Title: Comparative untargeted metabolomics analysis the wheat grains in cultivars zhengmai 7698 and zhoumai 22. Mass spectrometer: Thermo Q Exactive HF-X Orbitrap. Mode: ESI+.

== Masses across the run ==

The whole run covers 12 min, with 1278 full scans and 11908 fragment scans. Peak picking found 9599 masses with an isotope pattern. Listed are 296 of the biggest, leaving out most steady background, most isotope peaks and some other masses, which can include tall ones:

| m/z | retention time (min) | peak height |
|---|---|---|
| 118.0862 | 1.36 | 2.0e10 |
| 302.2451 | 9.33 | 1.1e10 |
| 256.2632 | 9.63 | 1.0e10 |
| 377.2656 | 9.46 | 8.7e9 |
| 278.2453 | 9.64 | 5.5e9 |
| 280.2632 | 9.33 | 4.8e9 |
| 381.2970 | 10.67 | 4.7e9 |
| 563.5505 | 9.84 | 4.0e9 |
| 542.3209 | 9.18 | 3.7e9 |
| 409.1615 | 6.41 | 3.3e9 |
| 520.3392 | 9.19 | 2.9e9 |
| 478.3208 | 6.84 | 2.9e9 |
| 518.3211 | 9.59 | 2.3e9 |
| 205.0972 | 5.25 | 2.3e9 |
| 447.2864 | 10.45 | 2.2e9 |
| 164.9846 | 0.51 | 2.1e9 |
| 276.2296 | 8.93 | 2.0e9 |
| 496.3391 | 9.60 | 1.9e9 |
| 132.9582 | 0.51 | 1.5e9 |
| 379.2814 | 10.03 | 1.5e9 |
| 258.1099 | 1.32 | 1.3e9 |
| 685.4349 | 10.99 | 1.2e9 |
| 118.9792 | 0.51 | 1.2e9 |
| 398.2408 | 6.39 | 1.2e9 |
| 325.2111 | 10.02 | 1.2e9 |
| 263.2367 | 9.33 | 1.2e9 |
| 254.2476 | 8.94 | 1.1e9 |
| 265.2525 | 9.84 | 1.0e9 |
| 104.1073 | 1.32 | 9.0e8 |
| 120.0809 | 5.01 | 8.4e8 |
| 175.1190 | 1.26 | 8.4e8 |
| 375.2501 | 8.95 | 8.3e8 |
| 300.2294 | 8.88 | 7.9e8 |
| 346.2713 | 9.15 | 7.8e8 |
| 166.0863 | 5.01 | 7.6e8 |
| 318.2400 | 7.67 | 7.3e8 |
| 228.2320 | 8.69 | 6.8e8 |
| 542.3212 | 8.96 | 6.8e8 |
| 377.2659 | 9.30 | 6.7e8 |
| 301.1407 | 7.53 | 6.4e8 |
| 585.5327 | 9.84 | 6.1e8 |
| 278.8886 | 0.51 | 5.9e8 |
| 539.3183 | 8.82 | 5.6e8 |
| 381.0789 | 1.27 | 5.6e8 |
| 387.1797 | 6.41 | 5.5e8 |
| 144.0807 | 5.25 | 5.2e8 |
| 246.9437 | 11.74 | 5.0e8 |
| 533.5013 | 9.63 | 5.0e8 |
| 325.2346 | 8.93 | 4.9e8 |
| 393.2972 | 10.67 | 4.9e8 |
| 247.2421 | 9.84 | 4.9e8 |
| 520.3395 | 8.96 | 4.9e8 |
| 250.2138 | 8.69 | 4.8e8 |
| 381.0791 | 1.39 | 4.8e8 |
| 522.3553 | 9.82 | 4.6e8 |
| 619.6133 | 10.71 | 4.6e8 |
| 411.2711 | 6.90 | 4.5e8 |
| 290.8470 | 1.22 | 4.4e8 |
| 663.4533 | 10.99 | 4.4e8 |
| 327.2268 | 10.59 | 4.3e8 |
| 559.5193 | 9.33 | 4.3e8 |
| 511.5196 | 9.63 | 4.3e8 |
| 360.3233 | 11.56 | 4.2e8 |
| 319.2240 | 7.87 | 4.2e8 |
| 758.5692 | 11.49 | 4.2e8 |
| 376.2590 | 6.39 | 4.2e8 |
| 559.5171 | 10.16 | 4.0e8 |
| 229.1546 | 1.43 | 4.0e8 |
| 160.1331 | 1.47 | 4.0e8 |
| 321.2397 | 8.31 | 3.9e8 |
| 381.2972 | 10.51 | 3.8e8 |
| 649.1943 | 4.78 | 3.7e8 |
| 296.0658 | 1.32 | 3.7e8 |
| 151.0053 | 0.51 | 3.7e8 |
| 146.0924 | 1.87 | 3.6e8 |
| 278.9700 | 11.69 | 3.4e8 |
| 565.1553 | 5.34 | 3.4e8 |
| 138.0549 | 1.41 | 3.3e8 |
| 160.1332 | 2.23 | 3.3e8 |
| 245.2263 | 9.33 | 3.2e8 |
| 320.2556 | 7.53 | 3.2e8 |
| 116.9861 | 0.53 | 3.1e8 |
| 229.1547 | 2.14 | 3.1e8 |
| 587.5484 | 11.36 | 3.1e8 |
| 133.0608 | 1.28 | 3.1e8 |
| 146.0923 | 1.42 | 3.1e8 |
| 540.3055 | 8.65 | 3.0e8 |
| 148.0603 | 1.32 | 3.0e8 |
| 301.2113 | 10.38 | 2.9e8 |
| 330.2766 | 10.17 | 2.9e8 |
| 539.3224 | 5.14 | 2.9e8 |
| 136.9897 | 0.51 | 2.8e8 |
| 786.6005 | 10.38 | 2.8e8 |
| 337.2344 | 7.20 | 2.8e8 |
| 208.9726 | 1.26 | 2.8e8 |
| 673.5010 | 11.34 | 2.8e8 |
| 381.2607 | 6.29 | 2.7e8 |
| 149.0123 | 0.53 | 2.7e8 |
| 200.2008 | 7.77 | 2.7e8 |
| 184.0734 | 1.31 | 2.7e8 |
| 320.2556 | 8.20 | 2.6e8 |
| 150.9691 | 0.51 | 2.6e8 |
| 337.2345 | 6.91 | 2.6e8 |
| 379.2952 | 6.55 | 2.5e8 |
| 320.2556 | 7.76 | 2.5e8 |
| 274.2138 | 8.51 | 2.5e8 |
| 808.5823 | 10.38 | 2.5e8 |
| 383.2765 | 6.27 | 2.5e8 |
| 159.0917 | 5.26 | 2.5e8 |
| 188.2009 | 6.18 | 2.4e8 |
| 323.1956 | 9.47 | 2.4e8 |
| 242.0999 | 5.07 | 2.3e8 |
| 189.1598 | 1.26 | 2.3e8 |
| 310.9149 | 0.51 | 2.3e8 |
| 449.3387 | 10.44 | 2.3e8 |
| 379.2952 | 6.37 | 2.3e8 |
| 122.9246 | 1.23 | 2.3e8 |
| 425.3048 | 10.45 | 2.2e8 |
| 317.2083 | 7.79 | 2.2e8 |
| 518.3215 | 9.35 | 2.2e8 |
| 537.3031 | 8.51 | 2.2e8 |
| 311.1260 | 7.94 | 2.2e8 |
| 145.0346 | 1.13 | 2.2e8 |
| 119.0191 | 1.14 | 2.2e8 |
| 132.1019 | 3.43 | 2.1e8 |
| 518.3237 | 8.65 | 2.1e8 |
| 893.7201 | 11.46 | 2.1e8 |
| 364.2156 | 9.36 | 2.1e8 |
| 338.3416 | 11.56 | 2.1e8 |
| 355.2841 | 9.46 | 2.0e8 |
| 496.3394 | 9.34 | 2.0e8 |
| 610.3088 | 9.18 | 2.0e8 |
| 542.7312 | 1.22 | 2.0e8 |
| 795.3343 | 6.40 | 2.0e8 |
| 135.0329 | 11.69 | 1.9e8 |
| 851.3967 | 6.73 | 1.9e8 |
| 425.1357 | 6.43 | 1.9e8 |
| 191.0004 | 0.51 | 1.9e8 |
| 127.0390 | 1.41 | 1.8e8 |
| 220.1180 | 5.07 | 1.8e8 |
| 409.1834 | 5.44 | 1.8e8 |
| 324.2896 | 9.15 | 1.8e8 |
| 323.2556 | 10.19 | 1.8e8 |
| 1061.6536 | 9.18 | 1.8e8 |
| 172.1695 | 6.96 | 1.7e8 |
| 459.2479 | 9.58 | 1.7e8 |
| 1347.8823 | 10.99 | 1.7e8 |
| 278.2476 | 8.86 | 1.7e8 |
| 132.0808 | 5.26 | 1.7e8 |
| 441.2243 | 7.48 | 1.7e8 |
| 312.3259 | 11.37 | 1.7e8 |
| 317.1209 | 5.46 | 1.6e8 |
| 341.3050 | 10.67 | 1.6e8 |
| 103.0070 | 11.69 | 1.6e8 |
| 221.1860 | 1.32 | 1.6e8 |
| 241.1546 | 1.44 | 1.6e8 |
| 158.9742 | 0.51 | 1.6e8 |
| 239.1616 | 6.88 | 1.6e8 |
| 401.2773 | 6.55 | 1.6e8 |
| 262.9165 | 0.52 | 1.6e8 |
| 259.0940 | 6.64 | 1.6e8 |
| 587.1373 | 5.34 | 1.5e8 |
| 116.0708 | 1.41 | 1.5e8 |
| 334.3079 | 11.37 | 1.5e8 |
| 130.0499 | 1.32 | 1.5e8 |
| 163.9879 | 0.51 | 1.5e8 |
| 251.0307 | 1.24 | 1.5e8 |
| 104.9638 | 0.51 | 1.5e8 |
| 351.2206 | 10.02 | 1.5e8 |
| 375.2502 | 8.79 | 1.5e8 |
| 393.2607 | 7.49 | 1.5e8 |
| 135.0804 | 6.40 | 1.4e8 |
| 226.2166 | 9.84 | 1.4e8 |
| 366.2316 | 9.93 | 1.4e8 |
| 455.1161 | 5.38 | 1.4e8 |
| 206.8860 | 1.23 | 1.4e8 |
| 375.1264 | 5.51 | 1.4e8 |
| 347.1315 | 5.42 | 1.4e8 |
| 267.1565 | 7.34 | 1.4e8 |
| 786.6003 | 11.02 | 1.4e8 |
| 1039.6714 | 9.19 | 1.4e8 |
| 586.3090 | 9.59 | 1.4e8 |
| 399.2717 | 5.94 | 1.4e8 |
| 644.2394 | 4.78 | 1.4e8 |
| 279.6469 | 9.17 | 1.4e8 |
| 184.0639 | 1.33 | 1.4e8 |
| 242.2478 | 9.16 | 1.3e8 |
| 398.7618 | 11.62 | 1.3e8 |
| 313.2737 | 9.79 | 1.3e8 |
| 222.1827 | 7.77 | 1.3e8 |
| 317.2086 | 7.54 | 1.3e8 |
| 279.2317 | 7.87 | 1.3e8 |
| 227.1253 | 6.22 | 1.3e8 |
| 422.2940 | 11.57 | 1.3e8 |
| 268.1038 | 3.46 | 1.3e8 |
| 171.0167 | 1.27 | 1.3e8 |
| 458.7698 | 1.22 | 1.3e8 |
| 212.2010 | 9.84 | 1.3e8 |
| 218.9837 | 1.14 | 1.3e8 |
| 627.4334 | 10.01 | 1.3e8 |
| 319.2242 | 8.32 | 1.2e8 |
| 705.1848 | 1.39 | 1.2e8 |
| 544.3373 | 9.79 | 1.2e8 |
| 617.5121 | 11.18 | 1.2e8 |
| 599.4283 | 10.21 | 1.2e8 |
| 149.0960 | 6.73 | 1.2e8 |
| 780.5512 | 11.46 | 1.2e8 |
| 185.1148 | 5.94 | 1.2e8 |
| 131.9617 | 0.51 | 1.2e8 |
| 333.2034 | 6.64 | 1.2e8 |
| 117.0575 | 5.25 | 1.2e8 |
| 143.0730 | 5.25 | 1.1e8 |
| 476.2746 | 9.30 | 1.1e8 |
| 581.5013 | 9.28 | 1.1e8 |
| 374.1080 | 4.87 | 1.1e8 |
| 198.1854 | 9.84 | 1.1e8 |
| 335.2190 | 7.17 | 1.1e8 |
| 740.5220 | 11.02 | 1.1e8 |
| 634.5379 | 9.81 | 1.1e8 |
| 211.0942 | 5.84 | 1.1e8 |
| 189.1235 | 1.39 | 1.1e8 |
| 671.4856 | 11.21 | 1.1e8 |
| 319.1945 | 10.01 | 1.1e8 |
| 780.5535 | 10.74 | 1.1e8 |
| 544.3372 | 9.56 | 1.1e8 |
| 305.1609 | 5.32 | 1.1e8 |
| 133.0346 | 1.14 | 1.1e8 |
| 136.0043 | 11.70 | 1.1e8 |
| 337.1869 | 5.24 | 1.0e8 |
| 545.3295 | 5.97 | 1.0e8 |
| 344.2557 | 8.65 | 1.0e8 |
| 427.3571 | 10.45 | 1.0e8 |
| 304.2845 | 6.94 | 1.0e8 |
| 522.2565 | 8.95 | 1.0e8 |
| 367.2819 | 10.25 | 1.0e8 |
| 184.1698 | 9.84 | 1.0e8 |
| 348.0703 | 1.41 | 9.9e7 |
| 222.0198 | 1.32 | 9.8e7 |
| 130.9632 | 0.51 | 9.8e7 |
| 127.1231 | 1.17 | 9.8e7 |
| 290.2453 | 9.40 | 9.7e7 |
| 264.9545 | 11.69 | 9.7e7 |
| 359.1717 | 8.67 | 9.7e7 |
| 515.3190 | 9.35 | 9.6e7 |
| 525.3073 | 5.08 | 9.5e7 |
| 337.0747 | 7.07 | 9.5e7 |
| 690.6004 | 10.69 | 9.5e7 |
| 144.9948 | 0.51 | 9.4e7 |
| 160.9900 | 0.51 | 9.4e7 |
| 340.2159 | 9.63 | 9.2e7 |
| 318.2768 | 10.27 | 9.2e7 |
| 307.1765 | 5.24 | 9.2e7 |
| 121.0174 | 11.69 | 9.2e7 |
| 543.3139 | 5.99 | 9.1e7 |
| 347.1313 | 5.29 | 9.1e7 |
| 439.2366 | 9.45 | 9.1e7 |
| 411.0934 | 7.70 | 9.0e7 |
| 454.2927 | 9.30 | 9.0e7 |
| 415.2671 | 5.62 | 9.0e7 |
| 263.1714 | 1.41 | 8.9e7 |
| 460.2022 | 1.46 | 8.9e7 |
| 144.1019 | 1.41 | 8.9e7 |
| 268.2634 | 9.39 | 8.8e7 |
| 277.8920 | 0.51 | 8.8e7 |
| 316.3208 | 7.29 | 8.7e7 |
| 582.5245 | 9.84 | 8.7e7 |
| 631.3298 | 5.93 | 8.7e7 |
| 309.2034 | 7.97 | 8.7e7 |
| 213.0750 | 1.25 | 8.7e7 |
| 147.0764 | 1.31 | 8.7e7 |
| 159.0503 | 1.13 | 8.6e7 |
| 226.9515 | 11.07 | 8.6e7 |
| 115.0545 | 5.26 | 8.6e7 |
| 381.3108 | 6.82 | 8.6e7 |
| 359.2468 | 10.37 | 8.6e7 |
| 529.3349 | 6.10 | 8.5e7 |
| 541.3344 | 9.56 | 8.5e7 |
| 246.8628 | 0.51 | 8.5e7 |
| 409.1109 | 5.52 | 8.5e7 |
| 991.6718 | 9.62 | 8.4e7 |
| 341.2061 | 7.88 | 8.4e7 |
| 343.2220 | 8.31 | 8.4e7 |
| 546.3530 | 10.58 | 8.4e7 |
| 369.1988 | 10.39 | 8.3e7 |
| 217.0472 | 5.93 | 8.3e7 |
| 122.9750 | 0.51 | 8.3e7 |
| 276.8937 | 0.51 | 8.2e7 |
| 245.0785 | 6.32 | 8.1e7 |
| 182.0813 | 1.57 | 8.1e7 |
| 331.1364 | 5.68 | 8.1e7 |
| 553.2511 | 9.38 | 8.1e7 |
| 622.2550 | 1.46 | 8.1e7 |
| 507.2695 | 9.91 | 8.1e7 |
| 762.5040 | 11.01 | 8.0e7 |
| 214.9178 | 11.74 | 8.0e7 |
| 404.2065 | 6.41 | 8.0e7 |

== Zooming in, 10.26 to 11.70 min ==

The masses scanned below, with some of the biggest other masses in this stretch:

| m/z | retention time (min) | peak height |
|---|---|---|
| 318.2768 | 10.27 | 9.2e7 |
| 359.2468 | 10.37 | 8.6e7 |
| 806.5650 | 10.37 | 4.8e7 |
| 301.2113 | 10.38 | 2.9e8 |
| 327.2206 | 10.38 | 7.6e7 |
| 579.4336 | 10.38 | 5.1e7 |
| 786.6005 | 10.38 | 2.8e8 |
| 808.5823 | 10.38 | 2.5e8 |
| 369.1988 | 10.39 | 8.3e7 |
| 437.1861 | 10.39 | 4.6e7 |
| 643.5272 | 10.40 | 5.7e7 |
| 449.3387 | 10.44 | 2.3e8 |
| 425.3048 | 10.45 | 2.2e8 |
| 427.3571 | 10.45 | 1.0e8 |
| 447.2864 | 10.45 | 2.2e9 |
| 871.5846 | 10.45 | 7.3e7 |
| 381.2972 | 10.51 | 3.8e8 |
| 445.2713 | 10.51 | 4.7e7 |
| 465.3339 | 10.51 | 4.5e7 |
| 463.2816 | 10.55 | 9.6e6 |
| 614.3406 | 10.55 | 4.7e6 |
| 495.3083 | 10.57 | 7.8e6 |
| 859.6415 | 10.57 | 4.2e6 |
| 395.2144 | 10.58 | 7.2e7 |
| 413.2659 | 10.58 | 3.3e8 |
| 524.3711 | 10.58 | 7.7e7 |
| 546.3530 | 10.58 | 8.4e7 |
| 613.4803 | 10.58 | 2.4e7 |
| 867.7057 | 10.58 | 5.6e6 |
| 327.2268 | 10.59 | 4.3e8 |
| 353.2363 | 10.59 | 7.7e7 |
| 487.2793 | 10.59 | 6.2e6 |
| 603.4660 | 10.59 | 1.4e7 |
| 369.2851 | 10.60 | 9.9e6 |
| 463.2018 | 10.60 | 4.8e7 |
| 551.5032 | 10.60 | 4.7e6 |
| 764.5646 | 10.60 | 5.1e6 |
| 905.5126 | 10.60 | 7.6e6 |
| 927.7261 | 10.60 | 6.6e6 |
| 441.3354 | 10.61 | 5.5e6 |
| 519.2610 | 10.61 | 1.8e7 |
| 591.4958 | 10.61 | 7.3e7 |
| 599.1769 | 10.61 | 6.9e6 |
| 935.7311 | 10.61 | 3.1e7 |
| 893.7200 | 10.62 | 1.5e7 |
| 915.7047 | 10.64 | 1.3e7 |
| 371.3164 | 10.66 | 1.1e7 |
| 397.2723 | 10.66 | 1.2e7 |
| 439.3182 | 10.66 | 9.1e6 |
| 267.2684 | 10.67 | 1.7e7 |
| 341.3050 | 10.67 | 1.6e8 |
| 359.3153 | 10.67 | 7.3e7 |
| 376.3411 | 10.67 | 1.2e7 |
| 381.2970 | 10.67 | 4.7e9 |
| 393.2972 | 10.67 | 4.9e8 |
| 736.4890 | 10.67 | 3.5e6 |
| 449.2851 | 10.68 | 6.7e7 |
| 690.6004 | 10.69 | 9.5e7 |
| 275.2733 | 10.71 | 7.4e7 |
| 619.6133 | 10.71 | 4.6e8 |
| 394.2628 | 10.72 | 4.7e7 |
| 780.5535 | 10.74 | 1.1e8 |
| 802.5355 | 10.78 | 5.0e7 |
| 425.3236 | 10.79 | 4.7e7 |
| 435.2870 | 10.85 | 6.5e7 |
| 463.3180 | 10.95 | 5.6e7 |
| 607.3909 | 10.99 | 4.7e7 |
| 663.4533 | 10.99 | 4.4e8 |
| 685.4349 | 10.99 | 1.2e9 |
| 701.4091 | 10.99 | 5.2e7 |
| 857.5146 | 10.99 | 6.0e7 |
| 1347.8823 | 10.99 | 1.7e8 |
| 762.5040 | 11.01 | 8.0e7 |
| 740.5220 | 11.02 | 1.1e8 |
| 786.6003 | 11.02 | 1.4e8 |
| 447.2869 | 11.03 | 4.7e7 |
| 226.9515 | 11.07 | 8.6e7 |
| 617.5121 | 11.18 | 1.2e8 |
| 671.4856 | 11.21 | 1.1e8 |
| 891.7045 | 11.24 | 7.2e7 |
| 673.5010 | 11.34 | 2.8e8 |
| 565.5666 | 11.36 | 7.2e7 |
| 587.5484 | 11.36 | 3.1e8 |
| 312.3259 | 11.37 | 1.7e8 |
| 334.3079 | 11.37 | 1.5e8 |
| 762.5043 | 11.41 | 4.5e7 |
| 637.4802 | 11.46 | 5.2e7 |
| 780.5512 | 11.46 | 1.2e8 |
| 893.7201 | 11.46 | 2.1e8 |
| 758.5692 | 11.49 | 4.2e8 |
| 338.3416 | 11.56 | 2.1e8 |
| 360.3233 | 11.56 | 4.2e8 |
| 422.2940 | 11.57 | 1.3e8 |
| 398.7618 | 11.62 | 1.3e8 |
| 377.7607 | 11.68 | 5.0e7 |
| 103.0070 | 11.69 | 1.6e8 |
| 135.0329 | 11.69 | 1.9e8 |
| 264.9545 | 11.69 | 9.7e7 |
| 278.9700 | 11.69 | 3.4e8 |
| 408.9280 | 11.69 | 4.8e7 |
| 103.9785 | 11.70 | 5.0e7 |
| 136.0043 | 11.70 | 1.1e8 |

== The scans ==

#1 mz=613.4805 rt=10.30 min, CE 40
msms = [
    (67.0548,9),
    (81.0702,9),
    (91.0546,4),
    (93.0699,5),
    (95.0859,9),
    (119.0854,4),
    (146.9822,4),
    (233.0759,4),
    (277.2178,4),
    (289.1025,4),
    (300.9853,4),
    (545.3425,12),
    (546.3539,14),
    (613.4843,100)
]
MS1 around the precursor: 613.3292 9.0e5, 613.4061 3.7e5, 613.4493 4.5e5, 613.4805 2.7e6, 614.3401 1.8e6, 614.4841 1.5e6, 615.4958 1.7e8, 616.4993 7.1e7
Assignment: By mass alone: 119.0854 C9H11+, 95.0859 C7H11+, 93.0699 C7H9+, 91.0546 C7H7+, 81.0702 C6H9+, 67.0548 C5H7+. Possible markers: 91.0546 (benzyl or tropylium).

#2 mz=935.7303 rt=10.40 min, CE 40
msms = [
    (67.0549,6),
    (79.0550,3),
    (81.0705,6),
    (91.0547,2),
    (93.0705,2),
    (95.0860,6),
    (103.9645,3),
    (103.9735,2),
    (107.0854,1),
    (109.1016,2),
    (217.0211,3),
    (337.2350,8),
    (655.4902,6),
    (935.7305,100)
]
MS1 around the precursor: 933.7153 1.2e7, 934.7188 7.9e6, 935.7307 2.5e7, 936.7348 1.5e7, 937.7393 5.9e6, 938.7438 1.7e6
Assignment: Best ion formula, uncertain: C57H100NaO8+. Confidence 0.63.
Fragment ions: 67.0549 = C5H7+; 79.0550 = C6H7+; 81.0705 = C6H9+; 91.0547 = C7H7+; 93.0705 = C7H9+; 95.0860 = C7H11+; 107.0854 = C8H11+; 109.1016 = C8H13+; 337.2350 = C18H34NaO4+; 935.7305 = precursor

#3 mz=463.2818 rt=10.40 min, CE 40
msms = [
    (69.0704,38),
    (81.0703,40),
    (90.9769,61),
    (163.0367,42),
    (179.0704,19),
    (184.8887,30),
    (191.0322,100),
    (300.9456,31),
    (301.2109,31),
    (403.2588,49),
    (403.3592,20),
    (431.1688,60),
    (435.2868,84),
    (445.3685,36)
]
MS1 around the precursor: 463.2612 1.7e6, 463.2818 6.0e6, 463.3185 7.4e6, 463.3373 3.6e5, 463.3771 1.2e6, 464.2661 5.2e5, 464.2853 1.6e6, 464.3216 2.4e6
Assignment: By mass alone: 81.0703 C6H9+, 69.0704 C5H9+. The spectrum may be mixed.

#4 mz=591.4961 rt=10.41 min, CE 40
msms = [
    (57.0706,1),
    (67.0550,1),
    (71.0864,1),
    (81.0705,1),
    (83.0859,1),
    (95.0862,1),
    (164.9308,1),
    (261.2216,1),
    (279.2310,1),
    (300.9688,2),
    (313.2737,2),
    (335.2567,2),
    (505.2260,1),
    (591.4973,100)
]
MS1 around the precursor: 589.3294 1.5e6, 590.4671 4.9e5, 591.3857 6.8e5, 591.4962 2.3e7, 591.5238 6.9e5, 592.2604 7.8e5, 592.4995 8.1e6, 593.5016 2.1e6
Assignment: Ion C35H68NaO5+, likely [M+Na]+ of C35H68O5; structure open. Confidence 0.94.
Fragment ions: 57.0706 = C4H9+; 67.0550 = C5H7+; 71.0864 = C5H11+; 81.0705 = C6H9+; 83.0859 = C6H11+; 95.0862 = C7H11+; 261.2216 = C18H29O+; 279.2310 = C16H32NaO2+; 313.2737 = C19H37O3+; 335.2567 = C19H36NaO3+; 591.4973 = precursor

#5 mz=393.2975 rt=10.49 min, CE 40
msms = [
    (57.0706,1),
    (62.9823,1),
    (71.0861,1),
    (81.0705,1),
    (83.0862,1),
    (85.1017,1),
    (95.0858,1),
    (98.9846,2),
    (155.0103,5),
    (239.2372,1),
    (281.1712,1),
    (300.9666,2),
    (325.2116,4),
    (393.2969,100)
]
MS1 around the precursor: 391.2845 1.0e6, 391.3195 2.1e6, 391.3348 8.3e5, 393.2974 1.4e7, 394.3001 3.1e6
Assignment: Ion C22H42NaO4+, likely [M+Na]+ of C22H42O4; structure open.

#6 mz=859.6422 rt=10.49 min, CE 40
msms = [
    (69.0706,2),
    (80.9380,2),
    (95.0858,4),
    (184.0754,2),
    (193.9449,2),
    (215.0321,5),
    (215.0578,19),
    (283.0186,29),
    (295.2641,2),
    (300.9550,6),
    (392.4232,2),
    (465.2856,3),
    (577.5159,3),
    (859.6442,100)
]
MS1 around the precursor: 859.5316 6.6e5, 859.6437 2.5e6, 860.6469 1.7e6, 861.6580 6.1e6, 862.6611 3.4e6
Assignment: By mass alone: 95.0858 C7H11+, 69.0706 C5H9+.

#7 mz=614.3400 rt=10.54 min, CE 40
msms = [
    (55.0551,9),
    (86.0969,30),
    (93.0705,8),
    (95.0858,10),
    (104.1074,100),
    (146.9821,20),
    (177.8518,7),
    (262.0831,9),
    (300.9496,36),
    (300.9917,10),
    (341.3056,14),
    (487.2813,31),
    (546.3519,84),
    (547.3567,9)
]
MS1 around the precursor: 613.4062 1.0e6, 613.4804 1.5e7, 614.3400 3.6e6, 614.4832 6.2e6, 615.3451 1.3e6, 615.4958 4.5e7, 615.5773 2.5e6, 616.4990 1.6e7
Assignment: By mass alone: 104.1074 C5H14NO+, 95.0858 C7H11+, 93.0705 C7H9+, 86.0969 C5H12N+. Possible markers: 104.1074 (choline), 86.0969 (leucine or isoleucine immonium). The spectrum may be mixed.

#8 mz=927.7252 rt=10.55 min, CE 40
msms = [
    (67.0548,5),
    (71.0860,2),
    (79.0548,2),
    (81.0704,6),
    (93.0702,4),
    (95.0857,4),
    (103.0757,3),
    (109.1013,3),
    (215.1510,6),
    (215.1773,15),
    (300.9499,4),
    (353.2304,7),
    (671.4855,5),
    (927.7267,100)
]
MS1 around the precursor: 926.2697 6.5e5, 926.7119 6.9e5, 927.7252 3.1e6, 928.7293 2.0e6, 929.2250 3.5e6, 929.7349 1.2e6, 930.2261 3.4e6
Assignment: Best ion formula, uncertain: C55H100NaO9+. This scan alone may not settle the call. Confidence 0.72.
Fragment ions: 67.0548 = C5H7+; 71.0860 = C5H11+; 79.0548 = C6H7+; 81.0704 = C6H9+; 93.0702 = C7H9+; 95.0857 = C7H11+; 103.0757 = C5H11O2+; 109.1013 = C8H13+; 353.2304 = C18H34NaO5+; 671.4855 = C39H68NaO7+; 927.7267 = precursor

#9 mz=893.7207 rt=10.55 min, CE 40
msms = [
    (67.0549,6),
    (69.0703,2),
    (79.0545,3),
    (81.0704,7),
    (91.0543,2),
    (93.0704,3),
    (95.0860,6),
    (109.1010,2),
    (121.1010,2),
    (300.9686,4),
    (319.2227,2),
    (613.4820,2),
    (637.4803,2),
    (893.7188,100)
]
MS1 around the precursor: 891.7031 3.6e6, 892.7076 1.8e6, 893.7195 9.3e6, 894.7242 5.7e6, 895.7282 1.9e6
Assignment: Best ion formula, uncertain: C55H98NaO7+.
Fragment ions: 67.0549 = C5H7+; 69.0703 = C5H9+; 79.0545 = C6H7+; 81.0704 = C6H9+; 91.0543 = C7H7+; 93.0704 = C7H9+; 95.0860 = C7H11+; 109.1010 = C8H13+; 121.1010 = C9H13+; 613.4820 = C37H66NaO5+; 637.4803 = C39H66NaO5+; 893.7188 = precursor

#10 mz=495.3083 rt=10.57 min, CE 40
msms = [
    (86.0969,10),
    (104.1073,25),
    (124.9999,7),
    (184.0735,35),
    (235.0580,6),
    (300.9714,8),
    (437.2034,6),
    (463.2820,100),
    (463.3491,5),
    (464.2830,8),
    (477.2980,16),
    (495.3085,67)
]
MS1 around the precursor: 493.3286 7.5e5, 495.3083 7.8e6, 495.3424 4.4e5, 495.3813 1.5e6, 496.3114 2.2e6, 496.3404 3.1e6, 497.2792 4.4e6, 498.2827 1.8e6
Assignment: Neutral losses: H2O to 477.2980. By mass alone: 104.1073 C5H14NO+, 86.0969 C5H12N+. Possible markers: 104.1073 (choline).

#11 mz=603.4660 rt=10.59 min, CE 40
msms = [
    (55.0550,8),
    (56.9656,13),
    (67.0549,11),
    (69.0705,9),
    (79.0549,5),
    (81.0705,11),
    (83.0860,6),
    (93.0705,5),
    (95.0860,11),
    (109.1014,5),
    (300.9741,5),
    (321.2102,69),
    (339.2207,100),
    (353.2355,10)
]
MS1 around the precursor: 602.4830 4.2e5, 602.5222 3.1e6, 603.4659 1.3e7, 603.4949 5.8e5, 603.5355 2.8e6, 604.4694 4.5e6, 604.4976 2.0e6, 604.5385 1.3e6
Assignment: By mass alone: 109.1014 C8H13+, 95.0860 C7H11+, 93.0705 C7H9+, 83.0860 C6H11+, 81.0705 C6H9+, 69.0705 C5H9+, 67.0549 C5H7+.

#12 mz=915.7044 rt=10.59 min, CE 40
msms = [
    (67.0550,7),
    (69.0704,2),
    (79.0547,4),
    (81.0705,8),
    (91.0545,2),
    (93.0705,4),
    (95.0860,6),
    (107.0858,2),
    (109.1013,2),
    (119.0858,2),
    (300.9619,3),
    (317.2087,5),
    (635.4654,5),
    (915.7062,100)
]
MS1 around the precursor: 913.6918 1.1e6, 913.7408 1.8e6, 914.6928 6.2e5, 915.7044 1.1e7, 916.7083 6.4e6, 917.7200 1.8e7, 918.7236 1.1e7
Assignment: Ion C57H96NaO7+, likely [M+Na]+ of C57H96O7; structure open. Confidence 0.81.
Fragment ions: 67.0550 = C5H7+; 69.0704 = C5H9+; 79.0547 = C6H7+; 81.0705 = C6H9+; 91.0545 = C7H7+; 93.0705 = C7H9+; 95.0860 = C7H11+; 107.0858 = C8H11+; 109.1013 = C8H13+; 119.0858 = C9H11+; 317.2087 = C18H30NaO3+; 635.4654 = C39H64NaO5+; 915.7062 = precursor

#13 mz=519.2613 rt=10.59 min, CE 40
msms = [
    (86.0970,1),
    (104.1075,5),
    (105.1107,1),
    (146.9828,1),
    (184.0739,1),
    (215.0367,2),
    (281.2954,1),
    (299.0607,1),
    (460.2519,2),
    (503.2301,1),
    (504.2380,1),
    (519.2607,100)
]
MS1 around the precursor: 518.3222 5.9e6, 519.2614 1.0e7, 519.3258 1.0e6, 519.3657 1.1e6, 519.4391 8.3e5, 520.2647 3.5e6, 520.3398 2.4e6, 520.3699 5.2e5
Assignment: By mass alone: 104.1075 C5H14NO+, 86.0970 C5H12N+. Possible markers: 104.1075 (choline).

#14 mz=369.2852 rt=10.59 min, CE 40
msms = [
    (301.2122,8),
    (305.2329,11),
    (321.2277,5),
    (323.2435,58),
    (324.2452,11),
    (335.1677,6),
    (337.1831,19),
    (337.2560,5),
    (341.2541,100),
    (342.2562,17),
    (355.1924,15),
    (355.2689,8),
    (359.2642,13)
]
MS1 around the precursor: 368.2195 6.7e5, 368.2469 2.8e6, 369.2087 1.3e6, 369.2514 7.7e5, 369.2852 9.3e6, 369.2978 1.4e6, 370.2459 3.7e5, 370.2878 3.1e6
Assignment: Neutral losses: C2H4 to 341.2541, C2H6O to 323.2435.

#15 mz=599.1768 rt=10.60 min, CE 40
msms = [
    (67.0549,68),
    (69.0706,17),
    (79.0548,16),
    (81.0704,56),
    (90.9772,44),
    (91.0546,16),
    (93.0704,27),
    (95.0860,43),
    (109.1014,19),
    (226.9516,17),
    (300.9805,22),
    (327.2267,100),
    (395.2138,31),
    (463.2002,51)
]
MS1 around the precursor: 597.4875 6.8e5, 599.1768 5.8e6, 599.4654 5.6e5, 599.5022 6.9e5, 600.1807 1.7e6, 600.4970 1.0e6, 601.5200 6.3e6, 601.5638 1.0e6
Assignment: By mass alone: 109.1014 C8H13+, 95.0860 C7H11+, 93.0704 C7H9+, 91.0546 C7H7+, 81.0704 C6H9+, 79.0548 C6H7+, 69.0706 C5H9+, 67.0549 C5H7+. Possible markers: 91.0546 (benzyl or tropylium).

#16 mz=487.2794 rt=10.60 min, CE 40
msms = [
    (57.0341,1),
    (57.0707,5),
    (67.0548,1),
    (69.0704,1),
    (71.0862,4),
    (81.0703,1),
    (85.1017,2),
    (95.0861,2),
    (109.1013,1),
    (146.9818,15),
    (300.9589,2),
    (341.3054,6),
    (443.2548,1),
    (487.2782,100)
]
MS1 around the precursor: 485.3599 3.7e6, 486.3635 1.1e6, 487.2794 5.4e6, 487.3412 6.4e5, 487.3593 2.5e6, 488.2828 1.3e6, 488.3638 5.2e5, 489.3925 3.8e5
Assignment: Ion C23H45NaO7P+, likely [M+Na]+ of C23H45O7P; structure open. Confidence 0.82.
Structure candidates for C23H45O7P [M+Na]+, most likely first: CCCCCCCCCCCCCCCCCC(=O)OCC(O)COP1(=O)OCCO1 (in silico) (0.19); not listed (0.81)
Fragment ions: 57.0341 = C3H5O+; 57.0707 = C4H9+; 67.0548 = C5H7+; 69.0704 = C5H9+; 71.0862 = C5H11+; 81.0703 = C6H9+; 85.1017 = C6H13+; 95.0861 = C7H11+; 109.1013 = C8H13+; 146.9818 = C2H5NaO4P+; 341.3054 = C21H41O3+ (C2H4NaO4P lost); 443.2548 = C21H41NaO6P+ (C2H4O lost); 487.2782 = precursor

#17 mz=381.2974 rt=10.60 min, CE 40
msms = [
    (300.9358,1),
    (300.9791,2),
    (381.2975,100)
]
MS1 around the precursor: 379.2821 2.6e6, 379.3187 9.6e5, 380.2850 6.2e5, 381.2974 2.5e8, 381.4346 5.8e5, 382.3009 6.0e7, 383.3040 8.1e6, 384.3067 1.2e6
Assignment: The ion is C21H42NaO4+. Another ion of the same compound would help confirm this.

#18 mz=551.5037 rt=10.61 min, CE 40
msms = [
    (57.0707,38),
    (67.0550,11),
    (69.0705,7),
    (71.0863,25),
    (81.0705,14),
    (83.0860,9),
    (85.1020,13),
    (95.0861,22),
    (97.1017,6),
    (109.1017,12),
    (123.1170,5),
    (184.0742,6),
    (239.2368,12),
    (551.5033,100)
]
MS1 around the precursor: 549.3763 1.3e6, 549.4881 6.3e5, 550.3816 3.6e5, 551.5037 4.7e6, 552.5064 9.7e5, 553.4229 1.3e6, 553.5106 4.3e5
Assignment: Best ion formula, uncertain: C35H67O4+.
Fragment ions: 57.0707 = C4H9+; 67.0550 = C5H7+; 69.0705 = C5H9+; 71.0863 = C5H11+; 81.0705 = C6H9+; 83.0860 = C6H11+; 85.1020 = C6H13+; 95.0861 = C7H11+; 97.1017 = C7H13+; 109.1017 = C8H13+; 123.1170 = C9H15+; 239.2368 = C16H31O+; 551.5033 = precursor

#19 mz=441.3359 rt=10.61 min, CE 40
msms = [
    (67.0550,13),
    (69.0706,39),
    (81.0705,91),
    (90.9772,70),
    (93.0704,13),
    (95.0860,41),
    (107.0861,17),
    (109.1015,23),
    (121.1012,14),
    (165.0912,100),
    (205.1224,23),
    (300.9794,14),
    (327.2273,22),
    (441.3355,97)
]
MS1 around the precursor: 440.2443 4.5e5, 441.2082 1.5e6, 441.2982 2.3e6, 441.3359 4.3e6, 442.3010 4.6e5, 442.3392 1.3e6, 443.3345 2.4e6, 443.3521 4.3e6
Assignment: Ion C29H45O3+, likely [M+H]+ of C29H44O3; structure open. Confidence 0.78.
Structure candidates for C29H44O3 [M+H]+, most likely first: Vatiquinone, CC(C)=CCCC(C)=CCCC(C)=CCCC(C)(O)CCC1=C(C)C(=O)C(C)=C(C)C1=O (0.41); 13'-hydroxy-alpha-tocotrienol, CC(=CCCC(C)=CCCC(C)=CCCC1(C)CCc2c(C)c(O)c(C)c(C)c2O1)CO (0.13); CC(C)=CCCC(C)=CCCC(C)=CCCC1(C)CCc2c(CO)c(O)c(C)c(C)c2O1 (0.06); not listed (0.40)
Fragment ions: 67.0550 = C5H7+; 69.0706 = C5H9+; 81.0705 = C6H9+; 93.0704 = C7H9+; 95.0860 = C7H11+; 107.0861 = C8H11+; 109.1015 = C8H13+; 121.1012 = C9H13+; 165.0912 = C10H13O2+; 205.1224 = C13H17O2+; 441.3355 = precursor

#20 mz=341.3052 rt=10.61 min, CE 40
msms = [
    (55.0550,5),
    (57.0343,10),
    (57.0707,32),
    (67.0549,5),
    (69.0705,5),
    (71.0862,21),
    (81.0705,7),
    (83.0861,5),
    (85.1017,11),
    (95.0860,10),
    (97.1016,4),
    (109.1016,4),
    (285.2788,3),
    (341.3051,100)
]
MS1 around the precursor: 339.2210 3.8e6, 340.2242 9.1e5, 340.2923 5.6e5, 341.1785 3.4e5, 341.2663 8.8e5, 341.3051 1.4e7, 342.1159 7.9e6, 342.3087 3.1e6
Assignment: The ion is C21H41O3+. Confidence 1.00. Class: Glycerolipids.
Fragment ions: 55.0550 = C4H7+; 57.0343 = C3H5O+; 57.0707 = C4H9+; 67.0549 = C5H7+; 69.0705 = C5H9+; 71.0862 = C5H11+; 81.0705 = C6H9+; 83.0861 = C6H11+; 85.1017 = C6H13+; 95.0860 = C7H11+; 97.1016 = C7H13+; 109.1016 = C8H13+; 285.2788 = C18H37O2+ (C3H4O lost); 341.3051 = precursor

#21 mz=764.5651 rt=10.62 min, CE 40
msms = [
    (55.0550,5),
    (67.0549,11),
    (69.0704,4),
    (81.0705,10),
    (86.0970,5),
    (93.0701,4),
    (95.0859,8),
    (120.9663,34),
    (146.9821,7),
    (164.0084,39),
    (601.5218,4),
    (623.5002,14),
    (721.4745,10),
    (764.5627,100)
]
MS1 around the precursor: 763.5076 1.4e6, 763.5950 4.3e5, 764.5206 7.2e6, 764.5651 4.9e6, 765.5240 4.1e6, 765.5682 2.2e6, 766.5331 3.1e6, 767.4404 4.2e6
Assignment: By mass alone: 95.0859 C7H11+, 93.0701 C7H9+, 86.0970 C5H12N+, 81.0705 C6H9+, 69.0704 C5H9+, 67.0549 C5H7+. The spectrum may be mixed.

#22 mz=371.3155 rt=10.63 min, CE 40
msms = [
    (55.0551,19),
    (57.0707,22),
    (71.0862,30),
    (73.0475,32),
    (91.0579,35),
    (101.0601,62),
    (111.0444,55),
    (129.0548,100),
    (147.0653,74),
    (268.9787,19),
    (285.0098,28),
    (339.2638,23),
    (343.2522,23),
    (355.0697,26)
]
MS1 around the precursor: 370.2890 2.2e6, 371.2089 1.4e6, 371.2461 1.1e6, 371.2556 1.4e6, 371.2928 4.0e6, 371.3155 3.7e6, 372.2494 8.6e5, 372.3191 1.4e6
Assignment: Elutes with scan 5, and the two masses fit one molecule, C22H42O4, as [M+Na]+ there and [M+H]+ here. That would make the ion C22H43O4+.
Fragment ions: 55.0551 = C4H7+; 57.0707 = C4H9+; 71.0862 = C5H11+; 101.0601 = C5H9O2+; 111.0444 = C6H7O2+; 129.0548 = C6H9O3+; 147.0653 = C6H11O4+

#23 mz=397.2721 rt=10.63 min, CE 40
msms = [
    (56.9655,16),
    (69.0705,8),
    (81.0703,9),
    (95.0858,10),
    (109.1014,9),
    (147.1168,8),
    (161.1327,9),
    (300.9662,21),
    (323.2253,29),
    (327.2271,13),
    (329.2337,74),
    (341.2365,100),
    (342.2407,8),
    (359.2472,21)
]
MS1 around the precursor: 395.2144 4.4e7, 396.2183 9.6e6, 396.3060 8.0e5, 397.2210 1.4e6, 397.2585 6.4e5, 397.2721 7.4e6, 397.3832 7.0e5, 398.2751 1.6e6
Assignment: Elutes with scan 17, and together they fit one molecule, C21H42O4, as [M+Na]+ there and [M+K]+ here. So this ion is probably C21H42KO4+.

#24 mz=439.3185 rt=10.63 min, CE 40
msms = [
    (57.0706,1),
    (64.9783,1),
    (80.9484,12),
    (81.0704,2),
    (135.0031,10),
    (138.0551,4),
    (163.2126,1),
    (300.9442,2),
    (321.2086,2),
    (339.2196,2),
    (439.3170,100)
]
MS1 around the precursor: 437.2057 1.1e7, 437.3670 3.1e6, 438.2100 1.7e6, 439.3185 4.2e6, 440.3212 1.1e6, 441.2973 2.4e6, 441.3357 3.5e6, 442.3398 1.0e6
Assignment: By mass alone: 138.0551 C7H8NO2+, 81.0704 C6H9+, 57.0706 C4H9+.

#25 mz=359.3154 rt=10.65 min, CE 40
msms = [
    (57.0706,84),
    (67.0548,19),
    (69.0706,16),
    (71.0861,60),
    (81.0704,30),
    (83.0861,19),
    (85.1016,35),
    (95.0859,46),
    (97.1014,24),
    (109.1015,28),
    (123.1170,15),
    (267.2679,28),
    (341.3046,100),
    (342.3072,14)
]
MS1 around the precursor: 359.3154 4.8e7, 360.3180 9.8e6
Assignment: Elutes with scan 17, and together they fit one molecule, C21H42O4, as [M+Na]+ there and [M+H]+ here. MG 18:0, C21H42O4, [M+H]+ (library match). The spectrum gives chain length, not branching or attachment site.
Fragment ions: 57.0706 = C4H9+; 67.0548 = C5H7+; 69.0706 = C5H9+; 71.0861 = C5H11+; 81.0704 = C6H9+; 83.0861 = C6H11+; 85.1016 = C6H13+; 95.0859 = C7H11+; 97.1014 = C7H13+; 109.1015 = C8H13+; 123.1170 = C9H15+

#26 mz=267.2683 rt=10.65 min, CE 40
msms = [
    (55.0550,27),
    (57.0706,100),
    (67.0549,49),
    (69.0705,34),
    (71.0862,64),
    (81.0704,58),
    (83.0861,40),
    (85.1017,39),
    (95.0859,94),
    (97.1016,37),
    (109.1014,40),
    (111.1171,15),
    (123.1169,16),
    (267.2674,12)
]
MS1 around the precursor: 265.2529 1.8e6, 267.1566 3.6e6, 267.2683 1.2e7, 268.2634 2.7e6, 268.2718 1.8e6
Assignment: The ion is C18H35O+. Confidence 1.00.
Fragment ions: 55.0550 = C4H7+; 57.0706 = C4H9+; 67.0549 = C5H7+; 69.0705 = C5H9+ (C13H26O lost); 71.0862 = C5H11+ (C13H24O lost); 81.0704 = C6H9+ (C12H26O lost); 83.0861 = C6H11+ (C12H24O lost); 85.1017 = C6H13+ (C12H22O lost); 95.0859 = C7H11+ (C11H24O lost); 97.1016 = C7H13+ (C11H22O lost); 109.1014 = C8H13+ (C10H22O lost); 111.1171 = C8H15+ (C10H20O lost); 123.1169 = C9H15+ (C9H20O lost); 267.2674 = precursor

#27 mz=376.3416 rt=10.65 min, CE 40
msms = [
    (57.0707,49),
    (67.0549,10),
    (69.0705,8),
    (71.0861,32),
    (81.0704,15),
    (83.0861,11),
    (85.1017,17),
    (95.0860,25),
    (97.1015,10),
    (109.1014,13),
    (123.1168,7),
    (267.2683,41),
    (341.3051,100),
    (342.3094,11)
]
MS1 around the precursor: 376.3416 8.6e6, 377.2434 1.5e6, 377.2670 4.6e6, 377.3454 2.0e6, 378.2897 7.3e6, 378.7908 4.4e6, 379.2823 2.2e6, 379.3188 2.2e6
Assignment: Elutes with scan 25, and together they fit one molecule, C21H42O4, as [M+H]+ there and [M+NH4]+ here. A weak lead: MG 18:0, C21H42O4, [M+NH4]+. Confidence 0.51.
Fragment ions: 57.0707 = C4H9+; 67.0549 = C5H7+; 69.0705 = C5H9+; 71.0861 = C5H11+; 81.0704 = C6H9+; 83.0861 = C6H11+; 85.1017 = C6H13+; 95.0860 = C7H11+; 97.1015 = C7H13+; 109.1014 = C8H13+; 123.1168 = C9H15+; 267.2683 = C18H35O+; 341.3051 = C21H41O3+ (H2O + NH3 lost)

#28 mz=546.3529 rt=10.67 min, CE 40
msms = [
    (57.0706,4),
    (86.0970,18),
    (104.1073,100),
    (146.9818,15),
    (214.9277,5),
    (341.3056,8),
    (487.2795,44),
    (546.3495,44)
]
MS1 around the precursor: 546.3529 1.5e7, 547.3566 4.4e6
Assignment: The ion is C26H54NNaO7P+. Confidence 1.00.
Fragment ions: 57.0706 = C4H9+; 86.0970 = C5H12N+; 104.1073 = C5H14NO+; 146.9818 = C2H5NaO4P+; 341.3056 = C21H41O3+; 487.2795 = C23H45NaO7P+ (C3H9N lost); 546.3495 = precursor

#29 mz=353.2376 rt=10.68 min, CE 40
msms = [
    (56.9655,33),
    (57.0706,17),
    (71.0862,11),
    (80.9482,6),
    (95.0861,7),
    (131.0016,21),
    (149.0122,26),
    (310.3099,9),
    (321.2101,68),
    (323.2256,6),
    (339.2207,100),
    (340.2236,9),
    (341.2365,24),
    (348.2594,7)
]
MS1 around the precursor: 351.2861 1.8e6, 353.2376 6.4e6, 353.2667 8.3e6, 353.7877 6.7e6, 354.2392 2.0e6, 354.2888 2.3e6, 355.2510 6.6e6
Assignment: By mass alone: 95.0861 C7H11+, 71.0862 C5H11+. The spectrum may be mixed.

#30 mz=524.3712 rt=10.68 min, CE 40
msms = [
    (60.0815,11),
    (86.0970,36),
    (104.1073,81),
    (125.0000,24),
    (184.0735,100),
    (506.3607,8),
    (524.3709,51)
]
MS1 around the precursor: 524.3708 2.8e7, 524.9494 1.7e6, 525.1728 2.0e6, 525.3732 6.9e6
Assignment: LPC 18:0, C26H54NO7P, [M+H]+; lysophosphatidylcholine by its class-specific fragments.
Fragment ions: 60.0815 = C3H10N+; 86.0970 = C5H12N+; 104.1073 = C5H14NO+; 125.0000 = C2H6O4P+; 184.0735 = C5H15NO4P+; 506.3607 = C26H53NO6P+ (H2O lost); 524.3709 = precursor

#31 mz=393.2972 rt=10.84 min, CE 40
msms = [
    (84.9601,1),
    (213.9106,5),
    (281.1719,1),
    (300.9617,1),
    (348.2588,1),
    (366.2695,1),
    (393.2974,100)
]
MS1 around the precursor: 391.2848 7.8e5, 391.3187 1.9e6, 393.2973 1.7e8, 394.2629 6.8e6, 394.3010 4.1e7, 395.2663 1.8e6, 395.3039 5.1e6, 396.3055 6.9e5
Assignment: The ion is C22H42NaO4+. This scan alone may not settle the call.

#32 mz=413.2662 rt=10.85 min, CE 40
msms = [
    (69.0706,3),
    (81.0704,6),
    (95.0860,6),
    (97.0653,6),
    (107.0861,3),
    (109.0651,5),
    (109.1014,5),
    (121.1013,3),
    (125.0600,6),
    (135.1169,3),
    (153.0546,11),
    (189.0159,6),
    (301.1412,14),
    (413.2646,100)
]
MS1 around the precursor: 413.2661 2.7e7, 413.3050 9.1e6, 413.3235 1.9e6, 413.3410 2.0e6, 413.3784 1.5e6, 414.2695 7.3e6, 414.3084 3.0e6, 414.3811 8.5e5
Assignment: By mass alone: 135.1169 C10H15+, 125.0600 C7H9O2+, 121.1013 C9H13+, 109.1014 C8H13+, 109.0651 C7H9O+, 107.0861 C8H11+, 97.0653 C6H9O+, 95.0860 C7H11+, 81.0704 C6H9+, 69.0706 C5H9+. Formula candidates: C19H42O7P+, score 0.41; C24H38NaO4+, score 0.22.

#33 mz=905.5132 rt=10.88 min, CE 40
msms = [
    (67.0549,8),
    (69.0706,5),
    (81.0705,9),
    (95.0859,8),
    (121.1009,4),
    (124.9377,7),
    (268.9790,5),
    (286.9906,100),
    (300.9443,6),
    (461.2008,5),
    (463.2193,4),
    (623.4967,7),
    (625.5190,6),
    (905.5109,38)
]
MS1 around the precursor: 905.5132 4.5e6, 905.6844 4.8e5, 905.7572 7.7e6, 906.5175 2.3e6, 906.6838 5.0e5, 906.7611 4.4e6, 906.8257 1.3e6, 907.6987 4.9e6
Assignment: By mass alone: 95.0859 C7H11+, 81.0705 C6H9+, 69.0706 C5H9+, 67.0549 C5H7+. The spectrum may be mixed.

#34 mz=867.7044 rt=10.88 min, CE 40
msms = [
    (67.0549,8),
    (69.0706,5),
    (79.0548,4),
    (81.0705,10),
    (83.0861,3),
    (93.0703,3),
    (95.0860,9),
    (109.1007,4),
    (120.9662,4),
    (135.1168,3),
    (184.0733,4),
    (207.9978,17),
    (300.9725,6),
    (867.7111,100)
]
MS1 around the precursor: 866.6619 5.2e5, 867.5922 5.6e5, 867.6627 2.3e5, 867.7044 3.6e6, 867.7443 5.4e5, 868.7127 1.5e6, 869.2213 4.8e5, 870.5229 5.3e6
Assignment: Ion C53H96NaO7+, likely [M+Na]+ of C53H96O7; structure open. Confidence 0.74.
Fragment ions: 67.0549 = C5H7+; 69.0706 = C5H9+; 79.0548 = C6H7+; 81.0705 = C6H9+; 83.0861 = C6H11+; 93.0703 = C7H9+; 95.0860 = C7H11+; 109.1007 = C8H13+; 135.1168 = C10H15+; 207.9978 = C7H5NaO6+•; 867.7111 = precursor

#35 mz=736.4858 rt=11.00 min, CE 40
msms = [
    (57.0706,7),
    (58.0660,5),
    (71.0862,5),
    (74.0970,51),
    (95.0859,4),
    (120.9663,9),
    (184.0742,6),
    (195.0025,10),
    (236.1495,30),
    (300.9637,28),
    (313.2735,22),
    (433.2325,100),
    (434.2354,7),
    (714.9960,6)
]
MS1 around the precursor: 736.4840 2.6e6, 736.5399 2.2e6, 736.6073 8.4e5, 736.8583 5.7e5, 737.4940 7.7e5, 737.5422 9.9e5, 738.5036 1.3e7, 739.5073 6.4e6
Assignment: By mass alone: 74.0970 C4H12N+, 57.0706 C4H9+. The spectrum may be mixed.

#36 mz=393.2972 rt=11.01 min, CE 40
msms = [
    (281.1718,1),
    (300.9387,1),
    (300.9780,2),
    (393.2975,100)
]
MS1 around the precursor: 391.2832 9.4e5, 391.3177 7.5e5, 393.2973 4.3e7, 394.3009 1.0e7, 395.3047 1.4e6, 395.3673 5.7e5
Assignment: Best ion formula, uncertain: C22H42NaO4+.

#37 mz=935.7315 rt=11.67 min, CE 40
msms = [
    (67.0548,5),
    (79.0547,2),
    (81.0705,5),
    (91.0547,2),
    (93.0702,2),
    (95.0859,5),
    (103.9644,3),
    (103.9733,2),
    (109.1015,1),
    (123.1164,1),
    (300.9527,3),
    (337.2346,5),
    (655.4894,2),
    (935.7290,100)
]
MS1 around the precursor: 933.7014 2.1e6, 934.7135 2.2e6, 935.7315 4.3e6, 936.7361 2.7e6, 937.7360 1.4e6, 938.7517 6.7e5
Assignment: Best ion formula, uncertain: C57H100NaO8+. Confidence 0.63.
Fragment ions: 67.0548 = C5H7+; 79.0547 = C6H7+; 81.0705 = C6H9+; 91.0547 = C7H7+; 93.0702 = C7H9+; 95.0859 = C7H11+; 109.1015 = C8H13+; 123.1164 = C9H15+; 935.7290 = precursor

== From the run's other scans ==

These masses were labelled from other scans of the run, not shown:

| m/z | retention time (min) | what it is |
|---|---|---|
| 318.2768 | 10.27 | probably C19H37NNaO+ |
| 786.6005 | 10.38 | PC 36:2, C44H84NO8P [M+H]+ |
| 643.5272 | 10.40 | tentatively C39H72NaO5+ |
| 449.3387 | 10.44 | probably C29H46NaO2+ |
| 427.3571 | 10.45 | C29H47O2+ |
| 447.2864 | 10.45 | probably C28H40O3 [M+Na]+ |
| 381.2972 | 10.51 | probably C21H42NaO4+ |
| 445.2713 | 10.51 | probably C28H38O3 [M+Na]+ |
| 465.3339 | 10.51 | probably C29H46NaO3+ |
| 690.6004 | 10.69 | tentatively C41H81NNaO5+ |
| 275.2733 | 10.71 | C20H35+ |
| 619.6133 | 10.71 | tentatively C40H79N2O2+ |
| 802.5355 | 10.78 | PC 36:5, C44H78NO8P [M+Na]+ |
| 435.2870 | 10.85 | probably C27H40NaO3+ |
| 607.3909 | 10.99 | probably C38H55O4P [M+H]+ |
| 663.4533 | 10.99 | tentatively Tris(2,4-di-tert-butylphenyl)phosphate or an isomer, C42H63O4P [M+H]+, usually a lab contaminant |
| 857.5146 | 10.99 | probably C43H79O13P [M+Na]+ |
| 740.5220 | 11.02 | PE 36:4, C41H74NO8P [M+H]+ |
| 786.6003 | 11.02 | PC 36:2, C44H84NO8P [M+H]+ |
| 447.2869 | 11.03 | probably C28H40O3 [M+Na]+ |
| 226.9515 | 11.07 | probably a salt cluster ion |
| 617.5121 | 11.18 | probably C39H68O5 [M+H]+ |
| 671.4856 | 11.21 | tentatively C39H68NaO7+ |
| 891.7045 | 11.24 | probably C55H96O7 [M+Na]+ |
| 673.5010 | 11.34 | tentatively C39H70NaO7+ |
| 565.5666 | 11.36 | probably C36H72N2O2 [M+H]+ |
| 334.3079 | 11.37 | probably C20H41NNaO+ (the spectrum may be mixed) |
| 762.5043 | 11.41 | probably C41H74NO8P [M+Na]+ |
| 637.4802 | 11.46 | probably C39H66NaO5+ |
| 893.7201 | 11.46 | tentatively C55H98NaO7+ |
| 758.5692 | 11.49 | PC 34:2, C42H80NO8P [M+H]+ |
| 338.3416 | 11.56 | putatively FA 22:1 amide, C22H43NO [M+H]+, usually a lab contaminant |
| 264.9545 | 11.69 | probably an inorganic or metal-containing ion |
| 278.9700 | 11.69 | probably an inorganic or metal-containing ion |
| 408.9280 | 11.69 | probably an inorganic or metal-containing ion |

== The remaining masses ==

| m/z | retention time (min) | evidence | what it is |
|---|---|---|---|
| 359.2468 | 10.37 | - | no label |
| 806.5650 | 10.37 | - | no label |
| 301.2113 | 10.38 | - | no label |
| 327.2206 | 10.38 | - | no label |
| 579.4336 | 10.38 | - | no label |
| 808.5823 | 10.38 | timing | probably [M+Na]+ of the molecule that gives 786.6005 (PC 36:2) |
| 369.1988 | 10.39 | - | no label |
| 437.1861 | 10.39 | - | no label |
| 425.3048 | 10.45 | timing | probably [M+H]+ of the molecule that gives 447.2864 (C28H40O3) |
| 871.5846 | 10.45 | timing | probably [2M+Na]+ of the molecule that gives 447.2864 (C28H40O3) |
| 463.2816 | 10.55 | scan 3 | no label |
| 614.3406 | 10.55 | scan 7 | no label |
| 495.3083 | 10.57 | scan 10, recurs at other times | no label (perhaps background, or a peak's tail) |
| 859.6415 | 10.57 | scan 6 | no label |
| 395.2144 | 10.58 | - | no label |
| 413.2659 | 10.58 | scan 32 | no label |
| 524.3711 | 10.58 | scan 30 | LPC 18:0, C26H54NO7P [M+H]+ |
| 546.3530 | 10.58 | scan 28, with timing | probably [M+Na]+ of the molecule that gives 524.3711 (LPC 18:0) |
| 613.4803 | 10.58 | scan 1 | no label |
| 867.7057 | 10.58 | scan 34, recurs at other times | probably C53H96O7 [M+Na]+ (perhaps background, or a peak's tail) |
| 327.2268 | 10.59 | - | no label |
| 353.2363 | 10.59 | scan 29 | no label |
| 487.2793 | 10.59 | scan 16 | probably C23H45O7P [M+Na]+ |
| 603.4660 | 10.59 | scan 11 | no label |
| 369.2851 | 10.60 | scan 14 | no label |
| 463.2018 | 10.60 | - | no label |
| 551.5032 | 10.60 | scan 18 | tentatively C35H67O4+ |
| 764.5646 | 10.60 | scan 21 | no label |
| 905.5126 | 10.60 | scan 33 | no label |
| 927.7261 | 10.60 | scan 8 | tentatively C55H100NaO9+ |
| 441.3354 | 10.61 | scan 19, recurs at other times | probably C29H44O3 [M+H]+ (perhaps background, or a peak's tail) |
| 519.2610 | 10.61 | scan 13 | no label |
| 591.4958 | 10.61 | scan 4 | probably C35H68O5 [M+Na]+ |
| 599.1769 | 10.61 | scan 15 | no label |
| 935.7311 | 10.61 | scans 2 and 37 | tentatively C57H100NaO8+ |
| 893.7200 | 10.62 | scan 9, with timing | tentatively C55H98NaO7+, though it may just be [M+H]+ of the molecule that gives 915.7047 (C57H96O7) |
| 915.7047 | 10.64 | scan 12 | probably C57H96O7 [M+Na]+ |
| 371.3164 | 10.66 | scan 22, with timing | probably [M+H]+ of the molecule that gives 393.2972 (C22H42O4) |
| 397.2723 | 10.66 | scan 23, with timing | probably [M+K]+ of the molecule that gives 359.3153 (putatively MG 18:0) |
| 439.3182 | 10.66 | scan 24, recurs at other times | no label (perhaps background, or a peak's tail) |
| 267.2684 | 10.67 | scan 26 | C18H35O+ |
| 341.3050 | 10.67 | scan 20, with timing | probably [M+H-H2O]+ of the molecule that gives 359.3153 (putatively MG 18:0) |
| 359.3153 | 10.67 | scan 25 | putatively MG 18:0, C21H42O4 [M+H]+ |
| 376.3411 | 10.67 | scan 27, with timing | probably [M+NH4]+ of the molecule that gives 359.3153 (putatively MG 18:0) |
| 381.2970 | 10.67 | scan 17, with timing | probably [M+Na]+ of the molecule that gives 359.3153 (putatively MG 18:0) |
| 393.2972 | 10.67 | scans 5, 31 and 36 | probably C22H42O4 [M+Na]+ |
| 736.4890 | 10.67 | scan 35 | no label |
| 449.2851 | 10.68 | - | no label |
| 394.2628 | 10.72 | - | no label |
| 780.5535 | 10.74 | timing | probably [M+H]+ of the molecule that gives 802.5355 (PC 36:5) |
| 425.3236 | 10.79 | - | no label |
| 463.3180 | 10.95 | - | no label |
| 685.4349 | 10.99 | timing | probably [M+Na]+ of the molecule that gives 663.4533 (tentatively Tris(2,4-di-tert-butylphenyl)phosphate or an isomer), usually a lab contaminant |
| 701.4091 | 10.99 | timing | probably [M+K]+ of the molecule that gives 663.4533 (tentatively Tris(2,4-di-tert-butylphenyl)phosphate or an isomer), usually a lab contaminant |
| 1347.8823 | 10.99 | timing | probably [2M+Na]+ of the molecule that gives 663.4533 (tentatively Tris(2,4-di-tert-butylphenyl)phosphate or an isomer), usually a lab contaminant |
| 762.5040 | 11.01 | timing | probably [M+Na]+ of the molecule that gives 740.5220 (PE 36:4) |
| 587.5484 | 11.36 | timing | probably [M+Na]+ of the molecule that gives 565.5666 (C36H72N2O2) |
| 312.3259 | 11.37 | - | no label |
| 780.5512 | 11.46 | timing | probably [M+Na]+ of the molecule that gives 758.5692 (PC 34:2) |
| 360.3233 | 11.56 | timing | probably [M+Na]+ of the molecule that gives 338.3416 (putatively FA 22:1 amide), usually a lab contaminant |
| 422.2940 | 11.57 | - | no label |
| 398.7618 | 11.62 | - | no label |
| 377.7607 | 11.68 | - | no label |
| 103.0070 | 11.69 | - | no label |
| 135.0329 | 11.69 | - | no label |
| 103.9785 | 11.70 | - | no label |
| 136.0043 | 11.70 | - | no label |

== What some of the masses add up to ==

- At 10.38 min, 2 masses probably come from one molecule, PC 36:2 (C44H84NO8P): 786.6005 [M+H]+ and 808.5823 [M+Na]+.
- At 10.45 min, 3 masses probably come from one molecule, C28H40O3: 447.2864 [M+Na]+, 425.3048 [M+H]+ and 871.5846 [2M+Na]+.
- At 10.58 min, 2 masses probably come from one molecule, LPC 18:0 (C26H54NO7P): 524.3711 [M+H]+ and 546.3530 [M+Na]+.
- At 10.67 min, 5 masses probably come from one molecule, putatively MG 18:0 (C21H42O4): 359.3153 [M+H]+, 381.2970 [M+Na]+, 376.3411 [M+NH4]+, 397.2723 [M+K]+ and 341.3050 [M+H-H2O]+.
- At 10.67 min, 2 masses probably come from one molecule, C22H42O4: 393.2972 [M+Na]+ and 371.3164 [M+H]+.
- At 10.78 min, 2 masses probably come from one molecule, PC 36:5 (C44H78NO8P): 802.5355 [M+Na]+ and 780.5535 [M+H]+.
- At 10.99 min, 4 masses probably come from one molecule, tentatively Tris(2,4-di-tert-butylphenyl)phosphate or an isomer (C42H63O4P), usually a lab contaminant: 663.4533 [M+H]+, 685.4349 [M+Na]+, 701.4091 [M+K]+ and 1347.8823 [2M+Na]+.
- At 11.02 min, 2 masses probably come from one molecule, PE 36:4 (C41H74NO8P): 740.5220 [M+H]+ and 762.5040 [M+Na]+.
- At 11.36 min, 2 masses probably come from one molecule, C36H72N2O2: 565.5666 [M+H]+ and 587.5484 [M+Na]+.
- At 11.49 min, 2 masses probably come from one molecule, PC 34:2 (C42H80NO8P): 758.5692 [M+H]+ and 780.5512 [M+Na]+.
- At 11.56 min, 2 masses probably come from one molecule, putatively FA 22:1 amide (C22H43NO), usually a lab contaminant: 338.3416 [M+H]+ and 360.3233 [M+Na]+.